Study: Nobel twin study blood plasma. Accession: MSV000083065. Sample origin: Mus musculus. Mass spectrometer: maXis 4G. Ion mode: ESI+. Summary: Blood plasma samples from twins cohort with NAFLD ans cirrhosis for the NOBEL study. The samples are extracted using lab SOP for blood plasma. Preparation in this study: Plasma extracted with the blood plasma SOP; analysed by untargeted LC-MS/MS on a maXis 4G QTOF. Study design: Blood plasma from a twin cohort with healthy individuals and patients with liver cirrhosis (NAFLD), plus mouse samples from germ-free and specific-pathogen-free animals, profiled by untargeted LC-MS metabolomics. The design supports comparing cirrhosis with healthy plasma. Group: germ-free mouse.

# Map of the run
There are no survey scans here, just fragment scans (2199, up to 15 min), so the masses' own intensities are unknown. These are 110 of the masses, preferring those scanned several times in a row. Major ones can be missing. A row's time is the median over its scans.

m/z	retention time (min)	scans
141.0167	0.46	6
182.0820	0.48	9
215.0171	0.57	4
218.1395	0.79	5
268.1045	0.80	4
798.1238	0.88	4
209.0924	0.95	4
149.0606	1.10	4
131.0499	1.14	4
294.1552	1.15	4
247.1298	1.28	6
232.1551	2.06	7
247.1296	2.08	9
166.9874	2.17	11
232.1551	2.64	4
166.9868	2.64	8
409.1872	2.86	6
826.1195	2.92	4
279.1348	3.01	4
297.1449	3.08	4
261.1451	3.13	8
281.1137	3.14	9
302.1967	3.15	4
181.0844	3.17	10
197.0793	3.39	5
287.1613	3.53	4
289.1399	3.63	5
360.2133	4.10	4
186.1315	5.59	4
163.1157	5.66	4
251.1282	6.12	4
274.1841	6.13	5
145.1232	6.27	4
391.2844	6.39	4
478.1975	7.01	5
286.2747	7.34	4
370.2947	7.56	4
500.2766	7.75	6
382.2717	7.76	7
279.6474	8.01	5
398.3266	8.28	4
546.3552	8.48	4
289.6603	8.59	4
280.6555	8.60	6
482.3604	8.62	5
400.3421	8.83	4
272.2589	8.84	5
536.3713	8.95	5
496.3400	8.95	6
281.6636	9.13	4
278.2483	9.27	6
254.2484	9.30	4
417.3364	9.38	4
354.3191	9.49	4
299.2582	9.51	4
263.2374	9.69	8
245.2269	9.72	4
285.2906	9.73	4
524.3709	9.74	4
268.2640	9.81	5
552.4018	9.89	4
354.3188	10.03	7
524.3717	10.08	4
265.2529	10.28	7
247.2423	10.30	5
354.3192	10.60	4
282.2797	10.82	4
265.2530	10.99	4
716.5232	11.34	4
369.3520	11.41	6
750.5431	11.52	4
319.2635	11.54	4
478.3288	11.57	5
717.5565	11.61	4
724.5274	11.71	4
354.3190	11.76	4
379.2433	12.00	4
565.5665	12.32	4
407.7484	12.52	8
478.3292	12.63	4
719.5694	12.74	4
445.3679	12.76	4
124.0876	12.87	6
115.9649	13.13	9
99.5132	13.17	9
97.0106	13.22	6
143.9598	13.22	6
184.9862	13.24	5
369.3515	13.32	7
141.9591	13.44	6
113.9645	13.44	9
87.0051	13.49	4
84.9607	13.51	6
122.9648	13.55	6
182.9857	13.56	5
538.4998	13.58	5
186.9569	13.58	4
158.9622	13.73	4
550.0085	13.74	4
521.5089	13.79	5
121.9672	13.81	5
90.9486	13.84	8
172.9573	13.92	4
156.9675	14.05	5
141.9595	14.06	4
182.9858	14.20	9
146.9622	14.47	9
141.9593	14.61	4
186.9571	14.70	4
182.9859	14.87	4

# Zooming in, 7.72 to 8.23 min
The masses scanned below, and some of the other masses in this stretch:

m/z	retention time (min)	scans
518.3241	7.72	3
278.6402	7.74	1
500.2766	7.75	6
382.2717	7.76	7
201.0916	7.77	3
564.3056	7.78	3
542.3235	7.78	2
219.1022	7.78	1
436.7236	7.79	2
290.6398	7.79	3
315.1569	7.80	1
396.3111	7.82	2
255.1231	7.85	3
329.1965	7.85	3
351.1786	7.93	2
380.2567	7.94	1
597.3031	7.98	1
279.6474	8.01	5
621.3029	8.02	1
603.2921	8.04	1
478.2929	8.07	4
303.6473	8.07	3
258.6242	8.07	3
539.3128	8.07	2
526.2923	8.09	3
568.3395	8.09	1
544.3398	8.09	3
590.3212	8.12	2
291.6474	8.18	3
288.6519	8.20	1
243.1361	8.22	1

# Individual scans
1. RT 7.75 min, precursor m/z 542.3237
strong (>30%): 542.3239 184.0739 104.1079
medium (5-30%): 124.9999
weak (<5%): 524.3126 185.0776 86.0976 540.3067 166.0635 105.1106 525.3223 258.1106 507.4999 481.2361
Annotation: LPC 20:5, C28H48NO7P, [M+H]+; lysophosphatidylcholine by its class-specific fragments.
Fragment ions:
- 542.3239 C28H49NO7P+ precursor
- 184.0739 C5H15NO4P+
- 124.9999 C2H6O4P+
- 104.1079 C5H14NO+

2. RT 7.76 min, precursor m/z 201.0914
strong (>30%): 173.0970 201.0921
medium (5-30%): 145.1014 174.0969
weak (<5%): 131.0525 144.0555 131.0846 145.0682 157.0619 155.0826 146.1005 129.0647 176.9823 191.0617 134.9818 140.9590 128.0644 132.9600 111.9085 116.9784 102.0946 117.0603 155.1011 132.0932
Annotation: Composition C13H13O2+; not identified further. Another ion of the same compound would help confirm this.
Fragment ions:
- 201.0921 C13H13O2+ precursor
- 173.0970 C12H13O+ loss of CO
- 145.1014 C11H13+ loss of C2O2

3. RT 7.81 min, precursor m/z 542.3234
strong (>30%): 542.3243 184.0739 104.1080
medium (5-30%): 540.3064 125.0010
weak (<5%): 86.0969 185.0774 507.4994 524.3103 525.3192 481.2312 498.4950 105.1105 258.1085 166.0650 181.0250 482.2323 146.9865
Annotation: Level 3: LPC 20:5 | C28H48NO7P | [M+H]+.
Fragment ions:
- 542.3243 C28H49NO7P+ precursor
- 184.0739 C5H15NO4P+
- 125.0010 C2H6O4P+
- 104.1080 C5H14NO+
- 86.0969 C5H12N+

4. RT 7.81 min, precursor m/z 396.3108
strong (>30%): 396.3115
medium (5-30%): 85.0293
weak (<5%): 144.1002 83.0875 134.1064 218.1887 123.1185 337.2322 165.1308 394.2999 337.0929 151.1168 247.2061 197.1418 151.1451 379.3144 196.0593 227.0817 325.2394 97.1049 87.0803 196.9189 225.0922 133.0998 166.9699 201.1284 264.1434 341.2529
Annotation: Composition C23H42NO4+; not identified further. Class: Fatty Acyls.
Fragment ions:
- 396.3115 C23H42NO4+ precursor
- 123.1185 C9H15+
- 85.0293 C4H5O2+

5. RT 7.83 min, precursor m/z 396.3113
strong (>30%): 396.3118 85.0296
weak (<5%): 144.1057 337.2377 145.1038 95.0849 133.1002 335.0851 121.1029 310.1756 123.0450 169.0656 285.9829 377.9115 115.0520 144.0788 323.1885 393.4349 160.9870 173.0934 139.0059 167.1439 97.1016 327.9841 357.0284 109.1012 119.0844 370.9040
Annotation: Composition C23H42NO4+; not identified further. Class: Fatty Acyls.
Fragment ions:
- 396.3118 C23H42NO4+ precursor
- 337.2377 C20H33O4+ loss of C3H9N
- 85.0296 C4H5O2+

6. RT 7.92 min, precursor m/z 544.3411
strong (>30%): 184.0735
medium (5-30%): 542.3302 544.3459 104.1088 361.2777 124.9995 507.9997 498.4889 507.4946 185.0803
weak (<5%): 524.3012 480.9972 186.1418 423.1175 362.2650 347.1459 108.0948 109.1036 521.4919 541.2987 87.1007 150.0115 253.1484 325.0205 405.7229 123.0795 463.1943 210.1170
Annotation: Lipid: LPC 20:4 (C28H50NO7P, [M+H]+).
Fragment ions:
- 544.3459 C28H51NO7P+ precursor
- 184.0735 C5H15NO4P+

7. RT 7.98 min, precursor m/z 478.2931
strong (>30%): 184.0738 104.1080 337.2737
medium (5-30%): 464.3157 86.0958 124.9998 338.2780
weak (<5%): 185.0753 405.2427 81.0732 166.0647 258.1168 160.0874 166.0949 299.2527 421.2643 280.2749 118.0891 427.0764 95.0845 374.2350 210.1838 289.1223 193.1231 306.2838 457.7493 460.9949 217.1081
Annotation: Composition C23H45NO7P+; not identified further. A better scan would help confirm this.
Fragment ions:
- 184.0738 C5H15NO4P+
- 124.9998 C2H6O4P+
- 104.1080 C5H14NO+

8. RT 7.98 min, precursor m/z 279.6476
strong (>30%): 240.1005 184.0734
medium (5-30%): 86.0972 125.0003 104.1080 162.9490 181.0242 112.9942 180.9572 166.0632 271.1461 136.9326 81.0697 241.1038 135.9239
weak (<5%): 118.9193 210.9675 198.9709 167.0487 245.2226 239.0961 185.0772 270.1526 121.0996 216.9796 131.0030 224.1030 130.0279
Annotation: Unknown.

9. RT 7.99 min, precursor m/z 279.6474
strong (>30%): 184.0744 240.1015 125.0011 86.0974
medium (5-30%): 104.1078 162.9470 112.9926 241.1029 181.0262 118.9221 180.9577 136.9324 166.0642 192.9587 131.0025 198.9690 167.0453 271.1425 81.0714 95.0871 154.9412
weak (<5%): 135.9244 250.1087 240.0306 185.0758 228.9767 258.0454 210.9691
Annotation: No annotation.

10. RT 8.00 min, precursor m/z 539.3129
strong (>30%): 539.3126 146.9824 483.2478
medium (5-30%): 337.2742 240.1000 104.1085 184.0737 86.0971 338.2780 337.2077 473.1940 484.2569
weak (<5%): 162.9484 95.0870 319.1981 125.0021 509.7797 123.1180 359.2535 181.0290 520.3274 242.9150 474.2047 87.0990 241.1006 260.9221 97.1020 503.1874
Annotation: By mass alone: 123.1180 C9H15+, 104.1085 C5H14NO+, 95.0870 C7H11+, 86.0971 C5H12N+.

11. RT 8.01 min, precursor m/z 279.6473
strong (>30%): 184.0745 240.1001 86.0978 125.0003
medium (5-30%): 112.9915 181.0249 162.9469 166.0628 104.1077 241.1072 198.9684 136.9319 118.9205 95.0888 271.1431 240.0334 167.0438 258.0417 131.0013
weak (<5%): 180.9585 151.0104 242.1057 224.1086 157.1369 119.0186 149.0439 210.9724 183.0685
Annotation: No confident match or formula.

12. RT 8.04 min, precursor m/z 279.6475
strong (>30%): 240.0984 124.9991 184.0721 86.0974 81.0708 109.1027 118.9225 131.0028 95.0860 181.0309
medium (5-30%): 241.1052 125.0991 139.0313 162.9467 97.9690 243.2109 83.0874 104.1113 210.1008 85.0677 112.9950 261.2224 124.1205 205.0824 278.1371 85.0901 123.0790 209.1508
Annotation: Not annotated.

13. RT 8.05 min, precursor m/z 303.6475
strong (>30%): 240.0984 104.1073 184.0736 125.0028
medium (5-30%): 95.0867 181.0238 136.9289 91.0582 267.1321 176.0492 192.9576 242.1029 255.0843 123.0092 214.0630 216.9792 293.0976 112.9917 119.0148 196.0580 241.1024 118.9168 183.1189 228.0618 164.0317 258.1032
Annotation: By mass alone: 95.0867 C7H11+.

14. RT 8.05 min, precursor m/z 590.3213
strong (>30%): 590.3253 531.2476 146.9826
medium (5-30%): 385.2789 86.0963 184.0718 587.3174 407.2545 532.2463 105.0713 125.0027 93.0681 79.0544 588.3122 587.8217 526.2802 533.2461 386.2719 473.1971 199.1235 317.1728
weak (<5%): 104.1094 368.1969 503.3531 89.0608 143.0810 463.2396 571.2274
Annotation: Best ion formula, uncertain: C30H50NNaO7P+. Class: Glycerophospholipids.
Fragment ions:
- 590.3253 C30H50NNaO7P+ precursor
- 532.2463 C26H40NNaO7P+ loss of C4H10
- 386.2719 C24H36NO3+
- 385.2789 C28H35N+•
- 368.1969 C17H32NNaO4P+
- 146.9826 C2H5NaO4P+
- 105.0713 C8H9+
- 86.0963 C5H12N+
- 79.0544 C6H7+

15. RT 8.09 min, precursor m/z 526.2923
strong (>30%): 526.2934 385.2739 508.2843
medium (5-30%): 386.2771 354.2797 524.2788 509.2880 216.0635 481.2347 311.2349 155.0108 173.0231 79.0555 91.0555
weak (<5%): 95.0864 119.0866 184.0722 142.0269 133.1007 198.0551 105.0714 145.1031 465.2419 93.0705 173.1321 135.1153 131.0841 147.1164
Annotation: Composition C27H45NO7P+; not identified further.

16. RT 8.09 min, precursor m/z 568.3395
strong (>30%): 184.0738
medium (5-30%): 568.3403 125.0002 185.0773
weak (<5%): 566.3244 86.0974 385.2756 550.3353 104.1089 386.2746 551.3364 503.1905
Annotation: Composition C30H51NO7P+; not identified further. Class: Glycerophospholipids.
Fragment ions:
- 568.3403 C30H51NO7P+ precursor
- 184.0738 C5H15NO4P+
- 125.0002 C2H6O4P+

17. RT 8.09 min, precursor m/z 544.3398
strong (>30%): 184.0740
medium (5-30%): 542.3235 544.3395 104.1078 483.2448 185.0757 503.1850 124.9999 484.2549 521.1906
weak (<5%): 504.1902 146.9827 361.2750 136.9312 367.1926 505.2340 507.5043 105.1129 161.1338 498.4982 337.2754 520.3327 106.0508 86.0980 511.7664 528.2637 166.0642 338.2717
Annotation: Probably LPC 20:4, C28H50NO7P, as [M+H]+.
Fragment ions:
- 544.3395 C28H51NO7P+ precursor
- 184.0740 C5H15NO4P+
- 124.9999 C2H6O4P+
- 104.1078 C5H14NO+

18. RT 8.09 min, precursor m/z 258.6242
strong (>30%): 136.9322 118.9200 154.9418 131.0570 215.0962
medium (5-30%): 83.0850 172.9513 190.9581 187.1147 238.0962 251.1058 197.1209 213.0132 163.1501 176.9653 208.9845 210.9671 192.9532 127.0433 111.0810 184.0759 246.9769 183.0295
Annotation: Likely inorganic or metal-containing ion. A better scan would help confirm this.

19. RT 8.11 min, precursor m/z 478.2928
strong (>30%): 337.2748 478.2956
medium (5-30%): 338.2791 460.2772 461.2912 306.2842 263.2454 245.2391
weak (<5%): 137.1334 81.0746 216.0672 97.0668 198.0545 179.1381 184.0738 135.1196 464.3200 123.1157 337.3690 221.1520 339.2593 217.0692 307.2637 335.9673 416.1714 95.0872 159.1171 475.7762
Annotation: Level 3: LPE 18:2 | C23H44NO7P | [M+H]+.
Fragment ions:
- 478.2956 C23H45NO7P+ precursor
- 337.2748 C21H37O3+ loss of C2H8NO4P
- 216.0672 C12H10NO3+
- 198.0545 C5H13NO5P+
- 137.1334 C10H17+

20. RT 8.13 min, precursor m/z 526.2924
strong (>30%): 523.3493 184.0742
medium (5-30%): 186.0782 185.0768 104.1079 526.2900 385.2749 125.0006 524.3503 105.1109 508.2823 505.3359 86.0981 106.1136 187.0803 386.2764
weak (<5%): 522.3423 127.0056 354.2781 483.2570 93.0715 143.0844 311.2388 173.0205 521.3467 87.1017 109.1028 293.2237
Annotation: Best ion formula, uncertain: C27H45NO7P+.

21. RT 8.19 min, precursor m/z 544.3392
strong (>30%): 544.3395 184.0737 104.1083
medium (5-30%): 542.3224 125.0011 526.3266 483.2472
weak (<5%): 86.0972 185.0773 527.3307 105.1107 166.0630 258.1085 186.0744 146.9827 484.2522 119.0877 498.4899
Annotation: Fragments are those of a lysophosphatidylcholine. Mass fits LPC 20:4, C28H50NO7P, as [M+H]+.
Fragment ions:
- 544.3395 C28H51NO7P+ precursor
- 184.0737 C5H15NO4P+
- 125.0011 C2H6O4P+
- 104.1083 C5H14NO+
- 86.0972 C5H12N+

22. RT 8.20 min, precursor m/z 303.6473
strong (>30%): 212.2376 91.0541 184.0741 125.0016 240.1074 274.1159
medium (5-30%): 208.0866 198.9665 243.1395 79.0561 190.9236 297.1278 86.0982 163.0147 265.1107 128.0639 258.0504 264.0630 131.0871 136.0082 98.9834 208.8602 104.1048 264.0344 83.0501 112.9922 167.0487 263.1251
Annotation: By mass alone: 91.0541 C7H7+, 83.0501 C5H7O+.

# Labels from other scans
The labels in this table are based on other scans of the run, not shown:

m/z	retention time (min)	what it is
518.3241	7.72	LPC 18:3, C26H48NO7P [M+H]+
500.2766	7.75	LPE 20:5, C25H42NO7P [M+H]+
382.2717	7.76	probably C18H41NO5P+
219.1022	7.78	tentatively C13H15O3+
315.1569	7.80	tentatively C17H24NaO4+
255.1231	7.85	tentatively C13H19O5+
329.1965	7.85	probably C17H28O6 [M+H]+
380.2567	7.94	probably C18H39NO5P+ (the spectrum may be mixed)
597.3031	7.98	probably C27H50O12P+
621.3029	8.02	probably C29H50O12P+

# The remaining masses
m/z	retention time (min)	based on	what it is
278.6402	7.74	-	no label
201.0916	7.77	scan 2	probably C13H13O2+
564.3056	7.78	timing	probably [M+Na]+ of the molecule that gives 542.3235 (LPC 20:5)
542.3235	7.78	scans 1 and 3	LPC 20:5, C28H48NO7P [M+H]+
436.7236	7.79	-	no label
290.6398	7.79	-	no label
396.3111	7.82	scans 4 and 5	C23H42NO4+
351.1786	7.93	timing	probably [M+Na]+ of the molecule that gives 329.1965 (C17H28O6)
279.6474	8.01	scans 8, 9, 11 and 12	no label
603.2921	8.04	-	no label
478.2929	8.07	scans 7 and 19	LPE 18:2, C23H44NO7P [M+H]+
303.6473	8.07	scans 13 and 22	no label
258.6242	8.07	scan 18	probably an inorganic or metal-containing ion
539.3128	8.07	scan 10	no label
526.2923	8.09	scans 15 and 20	probably C27H45NO7P+
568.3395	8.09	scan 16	C30H51NO7P+
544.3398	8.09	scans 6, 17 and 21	LPC 20:4, C28H50NO7P [M+H]+
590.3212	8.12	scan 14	tentatively C30H50NNaO7P+
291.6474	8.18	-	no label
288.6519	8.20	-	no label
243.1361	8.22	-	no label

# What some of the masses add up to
- At 7.78 min, 2 masses probably come from one molecule, LPC 20:5 (C28H48NO7P): 542.3235 [M+H]+ and 564.3056 [M+Na]+.
- At 7.85 min, 2 masses probably come from one molecule, C17H28O6: 329.1965 [M+H]+ and 351.1786 [M+Na]+.